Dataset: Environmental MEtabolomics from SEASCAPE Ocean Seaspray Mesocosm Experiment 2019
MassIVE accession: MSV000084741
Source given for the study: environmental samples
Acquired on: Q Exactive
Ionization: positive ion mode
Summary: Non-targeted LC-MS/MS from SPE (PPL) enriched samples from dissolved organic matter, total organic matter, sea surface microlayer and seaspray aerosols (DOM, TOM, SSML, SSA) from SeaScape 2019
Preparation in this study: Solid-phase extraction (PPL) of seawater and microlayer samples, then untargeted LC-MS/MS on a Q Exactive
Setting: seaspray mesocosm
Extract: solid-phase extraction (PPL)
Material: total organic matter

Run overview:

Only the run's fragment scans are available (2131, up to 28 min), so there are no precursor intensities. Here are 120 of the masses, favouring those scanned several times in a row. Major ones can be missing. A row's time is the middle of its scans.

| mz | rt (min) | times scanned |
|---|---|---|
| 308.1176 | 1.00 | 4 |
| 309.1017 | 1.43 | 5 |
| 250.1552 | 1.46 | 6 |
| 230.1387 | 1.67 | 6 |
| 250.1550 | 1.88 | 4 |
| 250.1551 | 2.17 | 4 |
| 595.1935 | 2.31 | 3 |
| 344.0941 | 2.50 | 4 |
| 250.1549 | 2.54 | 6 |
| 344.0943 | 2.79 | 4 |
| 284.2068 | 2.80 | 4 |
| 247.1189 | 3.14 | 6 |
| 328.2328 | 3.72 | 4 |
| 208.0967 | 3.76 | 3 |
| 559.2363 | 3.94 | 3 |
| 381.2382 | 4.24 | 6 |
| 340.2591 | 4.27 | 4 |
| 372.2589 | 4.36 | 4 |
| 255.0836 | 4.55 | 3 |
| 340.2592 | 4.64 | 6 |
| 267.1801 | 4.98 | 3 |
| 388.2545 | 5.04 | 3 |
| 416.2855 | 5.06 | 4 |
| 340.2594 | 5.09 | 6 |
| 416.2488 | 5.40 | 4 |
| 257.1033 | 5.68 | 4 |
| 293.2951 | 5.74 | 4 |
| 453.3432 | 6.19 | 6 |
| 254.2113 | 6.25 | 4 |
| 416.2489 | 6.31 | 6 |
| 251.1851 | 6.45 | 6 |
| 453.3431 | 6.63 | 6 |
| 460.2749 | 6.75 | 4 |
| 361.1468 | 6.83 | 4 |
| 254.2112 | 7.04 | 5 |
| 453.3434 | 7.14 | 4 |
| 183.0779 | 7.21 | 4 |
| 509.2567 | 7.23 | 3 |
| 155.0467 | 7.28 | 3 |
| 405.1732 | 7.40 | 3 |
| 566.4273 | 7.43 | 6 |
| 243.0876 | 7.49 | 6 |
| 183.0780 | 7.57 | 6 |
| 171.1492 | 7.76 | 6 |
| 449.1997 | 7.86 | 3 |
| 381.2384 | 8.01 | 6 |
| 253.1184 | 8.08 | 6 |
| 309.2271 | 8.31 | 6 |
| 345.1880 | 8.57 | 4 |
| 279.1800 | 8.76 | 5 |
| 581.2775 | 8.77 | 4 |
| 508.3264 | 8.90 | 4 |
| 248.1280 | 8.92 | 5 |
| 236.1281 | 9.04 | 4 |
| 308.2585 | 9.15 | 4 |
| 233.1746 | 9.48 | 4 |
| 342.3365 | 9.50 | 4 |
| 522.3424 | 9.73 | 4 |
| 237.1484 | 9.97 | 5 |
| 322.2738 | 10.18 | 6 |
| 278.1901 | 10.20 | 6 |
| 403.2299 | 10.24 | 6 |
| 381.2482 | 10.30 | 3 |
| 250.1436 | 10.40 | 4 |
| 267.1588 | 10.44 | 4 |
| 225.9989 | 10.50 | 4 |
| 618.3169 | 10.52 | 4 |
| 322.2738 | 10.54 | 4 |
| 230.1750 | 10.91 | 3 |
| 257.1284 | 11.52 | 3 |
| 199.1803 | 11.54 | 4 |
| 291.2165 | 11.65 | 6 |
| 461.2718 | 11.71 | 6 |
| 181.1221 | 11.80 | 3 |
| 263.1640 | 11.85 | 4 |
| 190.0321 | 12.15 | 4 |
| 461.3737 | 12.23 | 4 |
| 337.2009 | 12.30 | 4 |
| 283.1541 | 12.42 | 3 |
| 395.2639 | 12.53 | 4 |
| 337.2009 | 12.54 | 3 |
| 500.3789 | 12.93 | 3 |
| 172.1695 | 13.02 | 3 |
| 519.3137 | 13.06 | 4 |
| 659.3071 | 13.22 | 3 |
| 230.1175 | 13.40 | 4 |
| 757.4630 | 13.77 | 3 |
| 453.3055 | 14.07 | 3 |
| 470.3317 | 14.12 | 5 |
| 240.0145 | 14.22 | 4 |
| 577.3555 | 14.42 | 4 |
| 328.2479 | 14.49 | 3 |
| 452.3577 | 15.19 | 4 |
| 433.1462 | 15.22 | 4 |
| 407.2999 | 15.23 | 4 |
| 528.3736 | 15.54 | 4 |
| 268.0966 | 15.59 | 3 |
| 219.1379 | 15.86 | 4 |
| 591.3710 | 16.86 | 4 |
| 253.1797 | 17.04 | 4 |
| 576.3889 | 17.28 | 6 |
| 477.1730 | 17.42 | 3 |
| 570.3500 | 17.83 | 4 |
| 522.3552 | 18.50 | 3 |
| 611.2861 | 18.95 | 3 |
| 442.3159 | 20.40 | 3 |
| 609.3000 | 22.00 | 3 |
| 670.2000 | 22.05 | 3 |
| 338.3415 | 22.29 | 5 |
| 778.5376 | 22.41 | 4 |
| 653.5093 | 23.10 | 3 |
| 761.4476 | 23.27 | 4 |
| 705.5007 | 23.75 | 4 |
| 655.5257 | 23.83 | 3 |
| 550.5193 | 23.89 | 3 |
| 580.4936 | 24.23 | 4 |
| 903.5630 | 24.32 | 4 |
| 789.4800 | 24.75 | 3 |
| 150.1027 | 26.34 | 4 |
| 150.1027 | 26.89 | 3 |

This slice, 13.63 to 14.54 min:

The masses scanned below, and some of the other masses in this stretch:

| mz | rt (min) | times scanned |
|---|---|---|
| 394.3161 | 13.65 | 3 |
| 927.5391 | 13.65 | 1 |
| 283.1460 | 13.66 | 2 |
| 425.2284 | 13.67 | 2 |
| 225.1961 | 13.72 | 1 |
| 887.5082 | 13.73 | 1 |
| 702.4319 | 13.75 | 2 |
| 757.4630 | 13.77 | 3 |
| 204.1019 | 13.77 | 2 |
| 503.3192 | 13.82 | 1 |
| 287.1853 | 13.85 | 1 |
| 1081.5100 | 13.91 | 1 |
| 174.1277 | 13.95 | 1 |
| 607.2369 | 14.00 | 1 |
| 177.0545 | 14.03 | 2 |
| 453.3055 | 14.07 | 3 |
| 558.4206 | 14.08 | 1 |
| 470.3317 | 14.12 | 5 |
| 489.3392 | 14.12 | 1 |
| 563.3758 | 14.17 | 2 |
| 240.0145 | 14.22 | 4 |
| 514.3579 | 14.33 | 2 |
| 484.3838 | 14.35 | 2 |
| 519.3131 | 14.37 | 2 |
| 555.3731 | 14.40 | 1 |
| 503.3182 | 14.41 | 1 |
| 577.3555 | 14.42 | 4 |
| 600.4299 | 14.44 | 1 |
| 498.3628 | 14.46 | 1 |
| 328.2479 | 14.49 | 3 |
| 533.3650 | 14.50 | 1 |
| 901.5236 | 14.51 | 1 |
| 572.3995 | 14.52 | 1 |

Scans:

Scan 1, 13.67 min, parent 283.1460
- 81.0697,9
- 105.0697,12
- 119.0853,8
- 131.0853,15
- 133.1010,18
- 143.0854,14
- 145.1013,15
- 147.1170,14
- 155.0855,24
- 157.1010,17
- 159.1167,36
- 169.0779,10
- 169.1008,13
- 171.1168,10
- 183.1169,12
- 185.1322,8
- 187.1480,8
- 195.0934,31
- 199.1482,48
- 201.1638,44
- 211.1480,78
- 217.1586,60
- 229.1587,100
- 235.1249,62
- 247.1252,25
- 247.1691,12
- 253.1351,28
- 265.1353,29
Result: Precursor loses H2O to 265.1353, CH2O to 253.1351, HCl to 247.1691, 2 H2O to 247.1252. Fragments with one fitting formula: 171.1168 C13H15+, 169.1008 C13H13+, 159.1167 C12H15+, 157.1010 C12H13+, 155.0855 C12H11+, 147.1170 C11H15+, 145.1013 C11H13+, 143.0854 C11H11+, 133.1010 C10H13+, 131.0853 C10H11+, 119.0853 C9H11+, 105.0697 C8H9+, 81.0697 C6H9+. Formula candidates: C16H24ClO2+ 0.42.

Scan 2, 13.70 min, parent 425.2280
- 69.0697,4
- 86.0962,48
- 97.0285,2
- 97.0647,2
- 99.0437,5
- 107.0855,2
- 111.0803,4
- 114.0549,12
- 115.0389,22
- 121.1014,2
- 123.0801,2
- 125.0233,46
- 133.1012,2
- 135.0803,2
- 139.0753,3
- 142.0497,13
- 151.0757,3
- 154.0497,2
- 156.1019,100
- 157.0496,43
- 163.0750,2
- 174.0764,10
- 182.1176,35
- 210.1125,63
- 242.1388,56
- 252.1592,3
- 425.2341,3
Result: Ion C21H33N2O7+, likely [M+H]+ of C21H32N2O7; structure open. (p = 0.91).
Peaks: 69.0697: C5H9+; 86.0962: C5H12N+; 99.0437: C5H7O2+; 114.0549: C5H8NO2+; 115.0389: C5H7O3+; 125.0233: C6H5O3+; 142.0497: C6H8NO3+; 156.1019: C8H14NO2+; 157.0496: C7H9O4+; 174.0764: C7H12NO4+; 182.1176: C10H16NO2+; 210.1125: C11H16NO3+; 242.1388: C12H20NO4+ loss of C9H13NO3

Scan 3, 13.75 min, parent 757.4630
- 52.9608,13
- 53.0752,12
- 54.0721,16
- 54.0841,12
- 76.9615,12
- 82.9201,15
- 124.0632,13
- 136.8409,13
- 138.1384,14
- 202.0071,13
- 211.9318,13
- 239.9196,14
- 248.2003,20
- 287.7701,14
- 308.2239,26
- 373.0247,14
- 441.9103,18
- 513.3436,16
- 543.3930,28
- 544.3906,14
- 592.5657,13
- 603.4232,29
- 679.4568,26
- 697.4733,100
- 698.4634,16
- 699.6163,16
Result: Best ion formula, uncertain: C42H65N2O10+. A better scan would help confirm this.

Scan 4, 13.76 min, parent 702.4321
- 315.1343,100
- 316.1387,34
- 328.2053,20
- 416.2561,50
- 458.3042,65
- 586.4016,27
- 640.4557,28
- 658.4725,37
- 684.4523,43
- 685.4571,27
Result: Ion C38H60N3O9+, likely [M+H]+ of C38H59N3O9; structure open. A better scan would help confirm this. (p = 0.73).
Peaks: 315.1343: C17H19N2O4+; 328.2053: C24H26N+; 416.2561: C25H36O5+•; 586.4016: C37H52N3O3+

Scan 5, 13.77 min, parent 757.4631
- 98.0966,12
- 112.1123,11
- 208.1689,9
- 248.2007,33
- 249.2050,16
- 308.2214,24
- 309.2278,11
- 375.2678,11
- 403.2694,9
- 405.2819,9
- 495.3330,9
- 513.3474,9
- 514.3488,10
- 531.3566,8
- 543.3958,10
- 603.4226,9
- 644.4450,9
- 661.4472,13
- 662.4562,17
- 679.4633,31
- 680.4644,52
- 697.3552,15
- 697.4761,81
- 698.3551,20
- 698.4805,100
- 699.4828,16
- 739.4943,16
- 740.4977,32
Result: Best ion formula, uncertain: C42H65N2O10+. A better scan would help confirm this.

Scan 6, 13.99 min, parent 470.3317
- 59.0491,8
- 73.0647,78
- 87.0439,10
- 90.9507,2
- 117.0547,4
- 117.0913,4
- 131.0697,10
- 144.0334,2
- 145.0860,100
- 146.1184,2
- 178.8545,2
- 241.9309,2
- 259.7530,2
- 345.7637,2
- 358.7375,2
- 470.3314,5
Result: Ion C22H48NO9+, likely [M+NH4]+ of C22H44O9; structure open. (p = 0.89).
Peaks: 59.0491: C3H7O+; 73.0647: C4H9O+; 87.0439: C4H7O2+; 117.0913: C6H13O2+; 131.0697: C6H11O3+; 145.0860: C7H13O3+; 470.3314: C22H48NO9+ (precursor)

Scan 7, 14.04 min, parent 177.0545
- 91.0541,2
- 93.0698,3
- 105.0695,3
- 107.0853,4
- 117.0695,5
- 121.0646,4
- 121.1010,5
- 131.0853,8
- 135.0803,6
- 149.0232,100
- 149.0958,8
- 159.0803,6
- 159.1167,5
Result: [M+H-H2O]+ of C10H10O4; best candidate, uncertain: Monoethyl phthalate, CCOC(=O)c1ccccc1C(=O)O. (p = 0.65).
Peaks: 149.0232: C8H5O3+ loss of C2H4
Structure candidates for C10H10O4 [M+H-H2O]+, most likely first: Monoethyl phthalate, CCOC(=O)c1ccccc1C(=O)O: 65%; none of these: 35%

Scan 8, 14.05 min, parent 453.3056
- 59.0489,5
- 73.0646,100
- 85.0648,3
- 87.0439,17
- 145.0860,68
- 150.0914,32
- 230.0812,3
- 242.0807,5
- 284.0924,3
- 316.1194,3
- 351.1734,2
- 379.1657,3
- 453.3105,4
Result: Comes out with scan 6, and together they fit one molecule, C22H44O9, as [M+NH4]+ there and [M+H]+ here. That would make the ion C22H45O9+.
Peaks: 59.0489: C3H7O+; 73.0646: C4H9O+; 87.0439: C4H7O2+; 145.0860: C7H13O3+; 453.3105: C22H45O9+ (precursor)

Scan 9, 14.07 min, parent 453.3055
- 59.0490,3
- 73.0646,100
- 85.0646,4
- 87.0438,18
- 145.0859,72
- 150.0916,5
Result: Appears at about the same time as scan 6, and together they fit one molecule, C22H44O9, as [M+NH4]+ there and [M+H]+ here. That would make the ion C22H45O9+.
Peaks: 73.0646: C4H9O+; 87.0438: C4H7O2+; 145.0859: C7H13O3+

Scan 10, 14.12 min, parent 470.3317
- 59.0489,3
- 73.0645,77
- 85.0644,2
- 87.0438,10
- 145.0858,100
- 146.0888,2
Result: Ion C22H48NO9+, likely [M+NH4]+ of C22H44O9; structure open. (p = 0.90).
Peaks: 73.0645: C4H9O+; 87.0438: C4H7O2+; 145.0858: C7H13O3+

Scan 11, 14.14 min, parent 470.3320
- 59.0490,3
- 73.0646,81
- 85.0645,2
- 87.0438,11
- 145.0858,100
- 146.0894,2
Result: Ion C22H48NO9+, likely [M+NH4]+ of C22H44O9; structure open. (p = 0.90).
Peaks: 73.0646: C4H9O+; 87.0438: C4H7O2+; 145.0858: C7H13O3+

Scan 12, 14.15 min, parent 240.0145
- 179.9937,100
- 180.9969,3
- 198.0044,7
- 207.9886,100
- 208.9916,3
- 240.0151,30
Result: Likely methyl 2-(1,3-benzothiazol-2-ylsulfanyl)acetate, COC(=O)CSc1nc2ccccc2s1 (C10H9NO2S2, [M+H]+). (p = 0.80). Likely class: Benzothiazoles.
Peaks: 179.9937: C8H6NS2+ loss of C2H4O2; 198.0044: C8H8NOS2+ loss of C2H2O; 207.9886: C9H6NOS2+ loss of CH4O; 240.0151: C10H10NO2S2+ (precursor)
Structure candidates for C10H9NO2S2 [M+H]+, most likely first: methyl 2-(1,3-benzothiazol-2-ylsulfanyl)acetate, COC(=O)CSc1nc2ccccc2s1: 80%; none of these: 20%

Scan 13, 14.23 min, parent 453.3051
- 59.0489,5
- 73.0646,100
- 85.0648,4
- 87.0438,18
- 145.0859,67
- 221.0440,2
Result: This mass peaks at the same time as that of scan 6, and together they fit one molecule, C22H44O9, as [M+NH4]+ there and [M+H]+ here. That would make the ion C22H45O9+.
Peaks: 59.0489: C3H7O+; 73.0646: C4H9O+; 85.0648: C5H9O+; 87.0438: C4H7O2+; 145.0859: C7H13O3+

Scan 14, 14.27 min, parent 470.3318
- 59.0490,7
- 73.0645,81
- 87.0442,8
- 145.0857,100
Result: Ion C22H48NO9+, likely [M+NH4]+ of C22H44O9; structure open. (p = 0.90).
Peaks: 59.0490: C3H7O+; 73.0645: C4H9O+; 87.0442: C4H7O2+; 145.0857: C7H13O3+

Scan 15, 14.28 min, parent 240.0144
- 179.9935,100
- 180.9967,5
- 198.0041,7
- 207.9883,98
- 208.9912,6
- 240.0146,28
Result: Likely methyl 2-(1,3-benzothiazol-2-ylsulfanyl)acetate, COC(=O)CSc1nc2ccccc2s1 (C10H9NO2S2, [M+H]+). (p = 0.80). Likely class: Benzothiazoles.
Peaks: 179.9935: C8H6NS2+ loss of C2H4O2; 198.0041: C8H8NOS2+ loss of C2H2O; 207.9883: C9H6NOS2+ loss of CH4O; 240.0146: C10H10NO2S2+ (precursor)
Structure candidates for C10H9NO2S2 [M+H]+, most likely first: methyl 2-(1,3-benzothiazol-2-ylsulfanyl)acetate, COC(=O)CSc1nc2ccccc2s1: 80%; none of these: 20%

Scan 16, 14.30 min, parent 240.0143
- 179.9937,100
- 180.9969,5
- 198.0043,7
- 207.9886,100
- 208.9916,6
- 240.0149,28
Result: Likely methyl 2-(1,3-benzothiazol-2-ylsulfanyl)acetate, COC(=O)CSc1nc2ccccc2s1 (C10H9NO2S2, [M+H]+). (p = 0.80). Likely class: Benzothiazoles.
Peaks: 179.9937: C8H6NS2+ loss of C2H4O2; 198.0043: C8H8NOS2+ loss of C2H2O; 207.9886: C9H6NOS2+ loss of CH4O; 240.0149: C10H10NO2S2+ (precursor)
Structure candidates for C10H9NO2S2 [M+H]+, most likely first: methyl 2-(1,3-benzothiazol-2-ylsulfanyl)acetate, COC(=O)CSc1nc2ccccc2s1: 80%; none of these: 20%

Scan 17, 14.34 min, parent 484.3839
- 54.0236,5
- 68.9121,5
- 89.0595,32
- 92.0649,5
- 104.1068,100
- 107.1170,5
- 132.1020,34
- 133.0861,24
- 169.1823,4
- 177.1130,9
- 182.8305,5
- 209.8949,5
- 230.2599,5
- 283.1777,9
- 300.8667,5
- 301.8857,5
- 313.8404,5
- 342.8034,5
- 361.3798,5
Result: Ion formula C24H54NO8+; adduct and structure open. A better scan would help confirm this. (p = 0.95).
Peaks: 89.0595: C4H9O2+; 133.0861: C6H13O3+; 177.1130: C8H17O4+

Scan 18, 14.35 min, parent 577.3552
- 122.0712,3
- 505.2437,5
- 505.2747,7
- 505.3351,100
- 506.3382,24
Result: Ion C27H54NaO11+, likely [M+Na]+ of C27H54O11; structure open. A better scan would help confirm this. (p = 0.81).
Peaks: 505.3351: C24H50NaO9+ loss of C3H4O2
Structure candidates for C27H54O11 [M+Na]+, most likely first: CC(O)COC(C)COC(C)COC(C)COC(C)COC(C)COC(C)COC(C)COCCC(=O)O: 23%; CCCCCCCCOCCOCCOCCOCCOCCOCCOCCOCCOCCC(=O)O: 22%; none of these: 55%

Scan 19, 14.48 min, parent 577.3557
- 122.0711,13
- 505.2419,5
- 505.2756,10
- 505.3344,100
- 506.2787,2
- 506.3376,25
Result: Ion C27H54NaO11+, likely [M+Na]+ of C27H54O11; structure open. A better scan would help confirm this. (p = 0.81).
Peaks: 505.3344: C24H50NaO9+ loss of C3H4O2
Structure candidates for C27H54O11 [M+Na]+, most likely first: CC(O)COC(C)COC(C)COC(C)COC(C)COC(C)COC(C)COC(C)COCCC(=O)O: 23%; CCCCCCCCOCCOCCOCCOCCOCCOCCOCCOCCOCCC(=O)O: 22%; none of these: 55%

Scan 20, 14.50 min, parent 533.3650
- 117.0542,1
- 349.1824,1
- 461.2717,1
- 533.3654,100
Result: Ion C26H54NaO9+, likely [M+Na]+ of C26H54O9; structure open. Another ion of the same compound would help confirm this. (p = 0.90).
Peaks: 117.0542: C5H9O3+; 349.1824: C14H30NaO8+ loss of C12H24O; 461.2717: C21H42NaO9+ loss of C5H12; 533.3654: C26H54NaO9+ (precursor)

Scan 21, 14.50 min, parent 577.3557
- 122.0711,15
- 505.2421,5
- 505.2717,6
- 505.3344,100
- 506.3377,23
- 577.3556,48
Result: Ion C27H54NaO11+, likely [M+Na]+ of C27H54O11; structure open. A better scan would help confirm this. (p = 0.81).
Peaks: 505.3344: C24H50NaO9+ loss of C3H4O2; 577.3556: C27H54NaO11+ (precursor)
Structure candidates for C27H54O11 [M+Na]+, most likely first: CC(O)COC(C)COC(C)COC(C)COC(C)COC(C)COC(C)COC(C)COCCC(=O)O: 23%; CCCCCCCCOCCOCCOCCOCCOCCOCCOCCOCCOCCC(=O)O: 22%; none of these: 55%

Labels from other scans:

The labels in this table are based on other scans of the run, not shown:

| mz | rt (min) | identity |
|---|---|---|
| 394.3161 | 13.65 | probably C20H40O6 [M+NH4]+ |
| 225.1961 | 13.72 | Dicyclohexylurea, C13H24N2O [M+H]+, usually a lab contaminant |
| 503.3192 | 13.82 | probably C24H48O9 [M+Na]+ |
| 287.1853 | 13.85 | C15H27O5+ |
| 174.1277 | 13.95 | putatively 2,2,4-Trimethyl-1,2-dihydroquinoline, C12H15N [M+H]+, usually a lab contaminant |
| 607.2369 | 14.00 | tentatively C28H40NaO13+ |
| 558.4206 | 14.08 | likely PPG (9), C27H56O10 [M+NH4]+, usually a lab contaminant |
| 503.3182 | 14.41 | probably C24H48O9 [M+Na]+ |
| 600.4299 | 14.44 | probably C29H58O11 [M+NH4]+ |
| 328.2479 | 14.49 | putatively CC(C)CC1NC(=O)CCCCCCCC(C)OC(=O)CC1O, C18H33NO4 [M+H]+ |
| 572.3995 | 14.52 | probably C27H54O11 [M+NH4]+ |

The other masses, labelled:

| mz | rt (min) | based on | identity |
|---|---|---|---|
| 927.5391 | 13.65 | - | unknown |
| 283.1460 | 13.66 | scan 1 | unknown |
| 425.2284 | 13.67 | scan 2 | probably C21H32N2O7 [M+H]+ |
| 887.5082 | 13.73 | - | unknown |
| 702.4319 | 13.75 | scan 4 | probably C38H59N3O9 [M+H]+ |
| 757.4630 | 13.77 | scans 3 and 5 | tentatively C42H65N2O10+ |
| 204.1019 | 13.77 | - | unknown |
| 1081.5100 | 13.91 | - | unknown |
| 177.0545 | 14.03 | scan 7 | tentatively Monoethyl phthalate, C10H10O4 [M+H-H2O]+, usually a lab contaminant |
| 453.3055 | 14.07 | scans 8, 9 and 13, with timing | probably [M+H]+ of the molecule that gives 470.3317 (C22H44O9) |
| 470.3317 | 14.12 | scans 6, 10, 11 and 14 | probably C22H44O9 [M+NH4]+ |
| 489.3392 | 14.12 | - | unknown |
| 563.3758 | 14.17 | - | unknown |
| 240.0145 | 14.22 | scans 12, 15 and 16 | likely methyl 2-(1,3-benzothiazol-2-ylsulfanyl)acetate, C10H9NO2S2 [M+H]+, usually a lab contaminant |
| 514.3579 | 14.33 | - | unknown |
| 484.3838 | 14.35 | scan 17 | probably C24H54NO8+ |
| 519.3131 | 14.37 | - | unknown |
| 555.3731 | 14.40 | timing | probably [M+H]+ of the molecule that gives 577.3555 (C27H54O11) |
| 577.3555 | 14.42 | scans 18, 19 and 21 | probably C27H54O11 [M+Na]+ |
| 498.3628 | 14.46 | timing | probably [M+NH4]+ of the molecule that gives 503.3182 (C24H48O9) |
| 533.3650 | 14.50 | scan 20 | probably C26H54O9 [M+Na]+ |
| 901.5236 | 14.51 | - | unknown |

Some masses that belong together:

- At 14.12 min, 2 masses probably come from one molecule, C22H44O9: 470.3317 [M+NH4]+ and 453.3055 [M+H]+.
- At 14.41 min, 2 masses probably come from one molecule, C24H48O9: 503.3182 [M+Na]+ and 498.3628 [M+NH4]+.
- At 14.42 min, 2 masses probably come from one molecule, C27H54O11: 577.3555 [M+Na]+ and 555.3731 [M+H]+.